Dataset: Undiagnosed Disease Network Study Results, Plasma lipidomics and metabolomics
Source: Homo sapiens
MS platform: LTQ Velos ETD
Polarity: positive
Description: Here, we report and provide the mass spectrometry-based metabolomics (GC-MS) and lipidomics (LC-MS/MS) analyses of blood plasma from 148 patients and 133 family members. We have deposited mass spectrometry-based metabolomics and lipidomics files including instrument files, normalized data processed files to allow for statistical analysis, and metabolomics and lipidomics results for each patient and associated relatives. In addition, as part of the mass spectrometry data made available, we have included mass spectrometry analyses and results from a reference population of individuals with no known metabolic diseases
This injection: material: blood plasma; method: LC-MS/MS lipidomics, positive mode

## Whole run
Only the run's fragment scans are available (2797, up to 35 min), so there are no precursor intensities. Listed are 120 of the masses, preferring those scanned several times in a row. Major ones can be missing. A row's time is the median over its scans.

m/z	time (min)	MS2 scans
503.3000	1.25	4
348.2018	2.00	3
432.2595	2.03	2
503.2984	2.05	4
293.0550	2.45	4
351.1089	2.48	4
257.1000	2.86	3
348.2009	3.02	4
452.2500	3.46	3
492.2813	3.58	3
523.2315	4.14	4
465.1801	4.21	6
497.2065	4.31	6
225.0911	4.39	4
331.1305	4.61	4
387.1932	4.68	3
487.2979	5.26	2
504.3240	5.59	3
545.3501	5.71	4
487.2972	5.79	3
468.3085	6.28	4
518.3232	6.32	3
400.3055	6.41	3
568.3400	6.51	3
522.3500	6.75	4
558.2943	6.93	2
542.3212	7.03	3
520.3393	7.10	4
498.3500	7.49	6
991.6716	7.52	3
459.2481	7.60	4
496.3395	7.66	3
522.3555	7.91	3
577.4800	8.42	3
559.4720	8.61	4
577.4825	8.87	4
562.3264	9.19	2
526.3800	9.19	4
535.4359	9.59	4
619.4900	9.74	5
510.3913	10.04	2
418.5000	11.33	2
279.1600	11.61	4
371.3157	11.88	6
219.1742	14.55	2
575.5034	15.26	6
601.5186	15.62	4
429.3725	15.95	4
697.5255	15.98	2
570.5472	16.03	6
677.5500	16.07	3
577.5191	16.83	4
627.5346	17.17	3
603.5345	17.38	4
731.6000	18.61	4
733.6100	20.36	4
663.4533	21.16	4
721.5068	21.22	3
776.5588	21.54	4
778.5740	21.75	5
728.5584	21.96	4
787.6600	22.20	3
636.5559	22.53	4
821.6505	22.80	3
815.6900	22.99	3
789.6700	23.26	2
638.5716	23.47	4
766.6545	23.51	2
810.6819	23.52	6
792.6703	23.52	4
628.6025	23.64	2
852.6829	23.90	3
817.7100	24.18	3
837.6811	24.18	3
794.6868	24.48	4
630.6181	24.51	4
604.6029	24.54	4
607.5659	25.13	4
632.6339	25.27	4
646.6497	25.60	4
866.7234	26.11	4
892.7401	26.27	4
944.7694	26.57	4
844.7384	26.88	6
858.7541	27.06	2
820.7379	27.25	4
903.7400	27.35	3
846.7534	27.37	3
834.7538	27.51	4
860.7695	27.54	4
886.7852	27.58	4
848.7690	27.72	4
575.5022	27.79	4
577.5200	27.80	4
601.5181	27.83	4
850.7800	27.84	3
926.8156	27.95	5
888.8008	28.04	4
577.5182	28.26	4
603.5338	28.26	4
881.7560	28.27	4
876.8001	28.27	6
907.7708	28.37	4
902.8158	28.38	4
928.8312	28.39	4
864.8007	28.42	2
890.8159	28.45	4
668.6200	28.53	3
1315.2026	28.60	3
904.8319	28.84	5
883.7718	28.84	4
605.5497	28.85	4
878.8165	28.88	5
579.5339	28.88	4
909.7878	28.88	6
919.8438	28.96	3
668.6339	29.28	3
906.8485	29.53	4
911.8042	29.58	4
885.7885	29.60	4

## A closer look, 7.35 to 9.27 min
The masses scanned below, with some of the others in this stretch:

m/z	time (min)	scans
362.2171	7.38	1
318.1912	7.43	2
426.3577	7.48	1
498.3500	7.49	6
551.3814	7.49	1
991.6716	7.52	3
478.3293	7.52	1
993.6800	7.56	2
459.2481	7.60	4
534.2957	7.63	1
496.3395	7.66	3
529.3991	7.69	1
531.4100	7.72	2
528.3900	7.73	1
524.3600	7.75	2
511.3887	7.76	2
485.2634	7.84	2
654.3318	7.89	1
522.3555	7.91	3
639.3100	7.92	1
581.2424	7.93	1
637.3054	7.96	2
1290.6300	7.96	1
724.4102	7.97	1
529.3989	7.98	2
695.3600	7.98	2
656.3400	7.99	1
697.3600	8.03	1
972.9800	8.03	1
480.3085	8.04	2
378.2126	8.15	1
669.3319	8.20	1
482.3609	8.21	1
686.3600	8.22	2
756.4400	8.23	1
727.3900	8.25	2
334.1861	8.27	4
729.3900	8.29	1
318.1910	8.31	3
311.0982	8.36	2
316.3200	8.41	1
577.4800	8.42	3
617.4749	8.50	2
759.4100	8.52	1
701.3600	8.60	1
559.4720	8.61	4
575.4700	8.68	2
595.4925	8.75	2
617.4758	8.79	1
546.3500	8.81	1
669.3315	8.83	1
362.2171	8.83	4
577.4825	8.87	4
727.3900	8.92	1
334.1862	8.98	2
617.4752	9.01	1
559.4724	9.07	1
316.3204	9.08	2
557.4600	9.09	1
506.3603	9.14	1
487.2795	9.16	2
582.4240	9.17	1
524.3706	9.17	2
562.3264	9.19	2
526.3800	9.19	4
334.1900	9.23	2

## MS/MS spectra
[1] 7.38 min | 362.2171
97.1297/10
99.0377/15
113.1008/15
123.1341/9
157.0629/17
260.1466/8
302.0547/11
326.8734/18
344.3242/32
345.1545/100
Ion formula C17H32NO7+; adduct and structure open. This scan alone may not settle the call. Much of the strong signal is not assigned to this ion.

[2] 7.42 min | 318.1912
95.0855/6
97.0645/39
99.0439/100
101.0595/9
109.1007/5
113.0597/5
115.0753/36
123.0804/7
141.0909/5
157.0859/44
C15H28NO6+; most likely C15H24O6 as [M+NH4]+. No structure assigned.
Fragment ions: 95.0855 C7H11+ | 97.0645 C6H9O+ | 99.0439 C5H7O2+ | 101.0595 C5H9O2+ | 109.1007 C8H13+ | 113.0597 C6H9O2+ | 115.0753 C6H11O2+ | 123.0804 C8H11O+ | 141.0909 C8H13O2+ | 157.0859 C8H13O3+
Structure candidates for C15H24O6 [M+NH4]+, most likely first: CC=COC1C(C2COC(C)(C)O2)OC2OC(C)(C)OC21 0.11 | something else 0.89

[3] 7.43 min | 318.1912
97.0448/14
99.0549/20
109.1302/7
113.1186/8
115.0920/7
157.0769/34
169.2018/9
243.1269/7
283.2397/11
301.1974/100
Ion formula C15H28NO6+; adduct and structure open. This scan alone may not settle the call. Much of the strong signal is not assigned to this ion.

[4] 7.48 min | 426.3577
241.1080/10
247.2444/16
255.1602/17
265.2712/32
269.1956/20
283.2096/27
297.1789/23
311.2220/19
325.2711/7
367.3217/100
Tentative composition C25H48NO4+.
Fragment ions: 255.1602 C14H23O4+ | 311.2220 C18H31O4+ | 367.3217 C23H43O3+

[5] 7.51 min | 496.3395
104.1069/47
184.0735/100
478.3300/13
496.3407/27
Fragments are those of a lysophosphatidylcholine. Mass fits LPC 16:0, C24H50NO7P, as [M+H]+.
Fragment ions: 104.1069 C5H14NO+ | 184.0735 C5H15NO4P+ | 478.3300 C24H49NO6P+ | 496.3407 C24H51NO7P+ precursor

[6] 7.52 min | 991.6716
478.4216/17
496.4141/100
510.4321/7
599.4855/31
Ion formula C48H101N2O14P2+; adduct and structure open. This scan alone may not settle the call.
Fragment ions: 510.4321 C34H56NO2+

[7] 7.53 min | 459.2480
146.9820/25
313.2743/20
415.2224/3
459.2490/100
Tentatively C=COP(=O)(O)OCC(O)COC(=O)CCCCCCCCCCCCCCC or a related isomer (C21H41O7P, [M+Na]+). Likely class: Glycerophospholipids.
Fragment ions: 146.9820 C2H5NaO4P+ | 313.2743 C19H37O3+ | 415.2224 C19H37NaO6P+ | 459.2490 C21H41NaO7P+ precursor
Structure candidates for C21H41O7P [M+Na]+, most likely first: C=COP(=O)(O)OCC(O)COC(=O)CCCCCCCCCCCCCCC 0.25 | CCCCCCCCCCCCCCCC(=O)OCC(O)COP1(=O)OCCO1 (in silico) 0.10 | something else 0.65

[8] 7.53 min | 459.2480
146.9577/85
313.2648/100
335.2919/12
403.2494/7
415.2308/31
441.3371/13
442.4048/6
A weak lead: LPA 18:1, C21H41O7P, [M+Na]+.

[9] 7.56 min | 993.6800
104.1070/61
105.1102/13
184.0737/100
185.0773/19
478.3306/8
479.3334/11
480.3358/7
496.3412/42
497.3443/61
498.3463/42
Tentative composition C48H101N2O14P2+. The selected precursor is its M+2 isotope peak.

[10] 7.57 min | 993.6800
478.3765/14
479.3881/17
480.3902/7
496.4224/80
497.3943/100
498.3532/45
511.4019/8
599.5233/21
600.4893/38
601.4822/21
Tentative composition C48H101N2O14P2+. The selected precursor is its M+2 isotope peak.

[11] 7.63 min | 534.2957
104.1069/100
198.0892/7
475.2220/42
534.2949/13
Elutes with scan 5, and together they fit one molecule, C24H50NO7P, as [M+H]+ there and [M+K]+ here. A weak lead: LPC 16:0, C24H50NO7P, [M+K]+.
Fragment ions: 104.1069 C5H14NO+ | 475.2220 C21H41KO7P+ | 534.2949 C24H50KNO7P+ precursor

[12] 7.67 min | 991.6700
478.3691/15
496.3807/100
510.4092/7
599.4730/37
Ion formula C48H101N2O14P2+; adduct and structure open. This scan alone may not settle the call.
Fragment ions: 478.3691 C32H48NO2+

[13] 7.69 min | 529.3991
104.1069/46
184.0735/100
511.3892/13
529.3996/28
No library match. Formula candidates: C32H53N2O4+ 0.78; C25H58N2O7P+ 0.20. Top candidate: [M+H]+ of C32H52N2O4. If C32H53N2O4+: assigned product ions: 511.3892 C32H51N2O3+, 104.1069 C5H14NO+. Mass differences fit H2O to 511.3892.

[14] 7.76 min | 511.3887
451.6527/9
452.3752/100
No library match. Formula candidates: C32H51N2O3+ 0.17.

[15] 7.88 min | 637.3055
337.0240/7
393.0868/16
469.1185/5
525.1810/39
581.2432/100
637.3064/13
Tentative composition C33H51O8P2+. Another ion of the same compound would help confirm this.
Fragment ions: 337.0240 C11H15O8P2+ | 393.0868 C15H23O8P2+ | 469.1185 C21H27O8P2+ | 525.1810 C25H35O8P2+ | 581.2432 C29H43O8P2+ | 637.3064 C33H51O8P2+ precursor

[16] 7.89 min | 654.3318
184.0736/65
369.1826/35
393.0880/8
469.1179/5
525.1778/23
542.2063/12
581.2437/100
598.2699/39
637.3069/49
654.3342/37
Tentative composition C33H54NO8P2+. This scan alone may not settle the call.
Fragment ions: 184.0736 C5H15NO4P+ | 369.1826 C19H30O5P+ | 393.0880 C15H23O8P2+ | 469.1179 C21H27O8P2+ | 542.2063 C25H38NO8P2+ | 581.2437 C29H43O8P2+ | 598.2699 C29H46NO8P2+ | 637.3069 C33H51O8P2+ | 654.3342 C33H54NO8P2+ precursor

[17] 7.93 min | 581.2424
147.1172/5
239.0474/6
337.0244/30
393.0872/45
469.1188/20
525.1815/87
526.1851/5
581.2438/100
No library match. No confident formula. Mass differences fit C4H8 to 525.1815. Fragments with one fitting formula: 147.1172 C11H15+.

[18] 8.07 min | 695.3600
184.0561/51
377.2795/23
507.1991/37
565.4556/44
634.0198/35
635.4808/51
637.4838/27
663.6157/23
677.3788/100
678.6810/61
Tentative composition C35H57N2O8P2+. Another ion of the same compound would help confirm this. Much of the strong signal is not assigned to this ion.

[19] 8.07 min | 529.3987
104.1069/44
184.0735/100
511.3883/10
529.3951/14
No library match. Formula candidates: C32H53N2O4+ 0.61; C25H58N2O7P+ 0.36. Top candidate: [M+H]+ of C32H52N2O4. If C32H53N2O4+: assigned ions: 511.3883 C32H51N2O3+, 104.1069 C5H14NO+.

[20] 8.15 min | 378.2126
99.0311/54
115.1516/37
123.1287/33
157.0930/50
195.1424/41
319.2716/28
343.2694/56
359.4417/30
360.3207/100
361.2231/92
Tentative composition C17H32NO8+. This scan alone may not settle the call. Much of the strong signal is not assigned to this ion.

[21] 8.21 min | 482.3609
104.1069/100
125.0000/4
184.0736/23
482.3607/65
Likely the lipid LPC O-16:0 (C24H52NO6P, [M+H]+).
Fragment ions: 104.1069 C5H14NO+ | 125.0000 C2H6O4P+ | 184.0736 C5H15NO4P+ | 482.3607 C24H53NO6P+ precursor

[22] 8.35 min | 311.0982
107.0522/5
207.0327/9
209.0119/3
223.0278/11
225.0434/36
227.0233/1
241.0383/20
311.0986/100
Reads as siloxane background ion.

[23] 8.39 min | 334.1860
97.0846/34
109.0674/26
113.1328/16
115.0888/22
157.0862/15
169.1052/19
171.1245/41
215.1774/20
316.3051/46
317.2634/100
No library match. No confident formula. Fragments with one fitting formula: 157.0862 C8H13O3+, 113.1328 C8H17+.

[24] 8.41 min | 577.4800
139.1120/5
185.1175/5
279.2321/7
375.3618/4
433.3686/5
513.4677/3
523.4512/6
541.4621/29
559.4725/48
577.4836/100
Ion formula C36H65O5+; adduct and structure open.
Fragment ions: 139.1120 C9H15O+ | 185.1175 C10H17O3+ | 279.2321 C18H31O2+ | 375.3618 C26H47O+ | 433.3686 C28H49O3+ | 513.4677 C35H61O2+ | 523.4512 C36H59O2+ | 541.4621 C36H61O3+ | 559.4725 C36H63O4+ | 577.4836 C36H65O5+ precursor

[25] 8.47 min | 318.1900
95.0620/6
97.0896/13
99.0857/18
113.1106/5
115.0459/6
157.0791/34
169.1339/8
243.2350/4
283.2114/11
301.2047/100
Tentative composition C15H28NO6+. This scan alone may not settle the call. Much of the strong signal is not assigned to this ion.

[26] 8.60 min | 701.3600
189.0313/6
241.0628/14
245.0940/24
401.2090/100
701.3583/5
Tentative composition C35H59O10P2+.
Fragment ions: 189.0313 C7H10O4P+ | 241.0628 C11H14O4P+ | 245.0940 C11H18O4P+ | 401.2090 C20H34O6P+ | 701.3583 C35H59O10P2+ precursor

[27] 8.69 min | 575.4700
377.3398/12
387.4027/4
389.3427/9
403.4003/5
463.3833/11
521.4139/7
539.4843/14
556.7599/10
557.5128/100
Ion formula C36H63O5+; adduct and structure open. This scan alone may not settle the call. Much of the strong signal is not assigned to this ion.

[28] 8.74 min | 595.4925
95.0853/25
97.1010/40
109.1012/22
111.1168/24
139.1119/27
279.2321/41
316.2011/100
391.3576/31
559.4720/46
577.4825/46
Tentative composition C36H67O6+. Another ion of the same compound would help confirm this.
Fragment ions: 95.0853 C7H11+ | 97.1010 C7H13+ | 109.1012 C8H13+ | 111.1168 C8H15+ | 139.1119 C9H15O+ | 279.2321 C18H31O2+ | 391.3576 C26H47O2+ | 559.4720 C36H63O4+ | 577.4825 C36H65O5+

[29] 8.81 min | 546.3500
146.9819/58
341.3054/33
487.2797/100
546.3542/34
Likely the lipid LPC 18:0 (C26H54NO7P, [M+Na]+).
Fragment ions: 146.9819 C2H5NaO4P+ | 341.3054 C21H41O3+ | 487.2797 C23H45NaO7P+ | 546.3542 C26H54NNaO7P+ precursor

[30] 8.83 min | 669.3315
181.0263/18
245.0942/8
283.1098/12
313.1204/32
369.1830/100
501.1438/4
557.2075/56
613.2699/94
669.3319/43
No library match. Formula candidates: C41H46N2NaO5+ 0.12. Mass differences fit C4H8 to 613.2699.

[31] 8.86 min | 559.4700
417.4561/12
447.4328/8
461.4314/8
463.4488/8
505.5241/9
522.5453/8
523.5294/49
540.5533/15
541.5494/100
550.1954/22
Tentative composition C36H63O4+. This scan alone may not settle the call. Much of the strong signal is not assigned to this ion.

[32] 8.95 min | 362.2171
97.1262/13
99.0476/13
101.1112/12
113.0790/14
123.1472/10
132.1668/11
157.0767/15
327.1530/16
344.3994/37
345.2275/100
Ion formula C17H32NO7+; adduct and structure open. This scan alone may not settle the call. Much of the strong signal is not assigned to this ion.

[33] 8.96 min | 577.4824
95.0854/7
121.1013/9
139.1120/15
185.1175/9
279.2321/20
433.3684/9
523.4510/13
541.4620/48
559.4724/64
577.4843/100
Ion formula C36H65O5+; adduct and structure open.
Fragment ions: 95.0854 C7H11+ | 121.1013 C9H13+ | 139.1120 C9H15O+ | 185.1175 C10H17O3+ | 279.2321 C18H31O2+ | 433.3684 C28H49O3+ | 523.4510 C36H59O2+ | 541.4620 C36H61O3+ | 559.4724 C36H63O4+ | 577.4843 C36H65O5+ precursor

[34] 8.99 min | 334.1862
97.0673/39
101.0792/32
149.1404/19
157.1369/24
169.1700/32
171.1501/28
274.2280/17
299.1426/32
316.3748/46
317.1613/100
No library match. No confident formula. Fragments with one fitting formula: 171.1501 C9H19N2O+, 169.1700 C10H21N2+, 149.1404 C5H17N4O+.

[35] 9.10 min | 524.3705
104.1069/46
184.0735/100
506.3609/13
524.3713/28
Fragments are those of a lysophosphatidylcholine. Mass fits LPC 18:0, C26H54NO7P, as [M+H]+.
Fragment ions: 104.1069 C5H14NO+ | 184.0735 C5H15NO4P+ | 506.3609 C26H53NO6P+ | 524.3713 C26H55NO7P+ precursor

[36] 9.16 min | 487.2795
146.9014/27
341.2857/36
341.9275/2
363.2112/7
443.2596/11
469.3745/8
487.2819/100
Tentative composition C23H45NaO7P+. This scan alone may not settle the call.

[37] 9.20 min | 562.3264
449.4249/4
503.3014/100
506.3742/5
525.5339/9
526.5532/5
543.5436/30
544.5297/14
Elutes with scan 35, and the two masses fit one molecule, C26H54NO7P, as [M+H]+ there and [M+K]+ here. The ion is then C26H54KNO7P+.

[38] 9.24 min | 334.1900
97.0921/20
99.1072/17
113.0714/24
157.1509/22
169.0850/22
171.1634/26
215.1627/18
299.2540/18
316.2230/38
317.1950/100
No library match. No confident formula. Fragments with one fitting formula: 113.0714 C5H9N2O+.

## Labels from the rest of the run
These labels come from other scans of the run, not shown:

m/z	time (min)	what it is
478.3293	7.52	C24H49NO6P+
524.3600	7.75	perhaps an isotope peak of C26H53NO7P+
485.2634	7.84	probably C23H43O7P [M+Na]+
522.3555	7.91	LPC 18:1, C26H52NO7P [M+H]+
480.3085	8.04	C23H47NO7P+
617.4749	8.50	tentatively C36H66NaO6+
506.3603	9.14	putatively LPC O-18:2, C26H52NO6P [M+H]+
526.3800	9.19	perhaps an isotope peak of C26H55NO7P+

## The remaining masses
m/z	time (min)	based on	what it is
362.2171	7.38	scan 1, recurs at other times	probably C17H32NO7+ (the spectrum may be mixed) (perhaps background, or a peak's tail)
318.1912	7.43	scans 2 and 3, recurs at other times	probably C15H24O6 [M+NH4]+ (perhaps background, or a peak's tail)
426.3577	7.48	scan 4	tentatively C25H48NO4+
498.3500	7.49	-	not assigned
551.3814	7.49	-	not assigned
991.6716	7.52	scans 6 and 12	probably C48H101N2O14P2+
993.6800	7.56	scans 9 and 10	perhaps an isotope peak of C48H101N2O14P2+
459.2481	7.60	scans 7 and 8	tentatively C=COP(=O)(O)OCC(O)COC(=O)CCCCCCCCCCCCCCC or an isomer, C21H41O7P [M+Na]+
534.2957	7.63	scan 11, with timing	probably [M+K]+ of the molecule that gives 496.3395 (LPC 16:0)
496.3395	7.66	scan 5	LPC 16:0, C24H50NO7P [M+H]+
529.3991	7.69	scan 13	not assigned
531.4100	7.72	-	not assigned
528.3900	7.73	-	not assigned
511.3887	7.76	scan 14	not assigned
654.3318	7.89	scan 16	tentatively C33H54NO8P2+
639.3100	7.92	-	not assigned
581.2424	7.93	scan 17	not assigned
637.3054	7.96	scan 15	tentatively C33H51O8P2+
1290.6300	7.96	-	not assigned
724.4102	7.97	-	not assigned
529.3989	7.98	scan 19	not assigned
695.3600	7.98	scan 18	tentatively C35H57N2O8P2+ (the spectrum may be mixed)
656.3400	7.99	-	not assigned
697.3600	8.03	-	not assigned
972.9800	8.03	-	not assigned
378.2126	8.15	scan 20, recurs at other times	tentatively C17H32NO8+ (the spectrum may be mixed) (perhaps background, or a peak's tail)
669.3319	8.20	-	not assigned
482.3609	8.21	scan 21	likely LPC O-16:0, C24H52NO6P [M+H]+
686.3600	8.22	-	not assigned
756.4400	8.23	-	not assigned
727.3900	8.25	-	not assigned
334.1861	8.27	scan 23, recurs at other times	not assigned (perhaps background, or a peak's tail)
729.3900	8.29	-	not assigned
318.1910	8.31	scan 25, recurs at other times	tentatively C15H28NO6+ (the spectrum may be mixed) (perhaps background, or a peak's tail)
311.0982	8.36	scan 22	probably a siloxane background ion
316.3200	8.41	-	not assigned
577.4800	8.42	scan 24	C36H65O5+
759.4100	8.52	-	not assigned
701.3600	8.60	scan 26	tentatively C35H59O10P2+
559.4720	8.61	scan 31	tentatively C36H63O4+ (the spectrum may be mixed)
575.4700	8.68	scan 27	probably C36H63O5+ (the spectrum may be mixed)
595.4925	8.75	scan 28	tentatively C36H67O6+
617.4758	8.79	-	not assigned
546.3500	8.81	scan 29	likely LPC 18:0, C26H54NO7P [M+Na]+
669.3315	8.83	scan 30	not assigned
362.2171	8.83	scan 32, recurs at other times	probably C17H32NO7+ (the spectrum may be mixed) (perhaps background, or a peak's tail)
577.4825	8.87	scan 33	C36H65O5+
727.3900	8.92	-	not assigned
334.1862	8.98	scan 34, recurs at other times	not assigned (perhaps background, or a peak's tail)
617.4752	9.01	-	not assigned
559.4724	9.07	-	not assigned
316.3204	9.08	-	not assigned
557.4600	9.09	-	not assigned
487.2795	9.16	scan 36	tentatively C23H45NaO7P+
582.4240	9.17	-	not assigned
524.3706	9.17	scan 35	LPC 18:0, C26H54NO7P [M+H]+
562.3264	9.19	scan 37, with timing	probably [M+K]+ of the molecule that gives 524.3706 (LPC 18:0)
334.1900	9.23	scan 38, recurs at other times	not assigned (perhaps background, or a peak's tail)

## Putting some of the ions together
- At 7.66 min, 2 masses probably come from one molecule, LPC 16:0 (C24H50NO7P): 496.3395 [M+H]+ and 534.2957 [M+K]+.
- At 9.17 min, 2 masses probably come from one molecule, LPC 18:0 (C26H54NO7P): 524.3706 [M+H]+ and 562.3264 [M+K]+.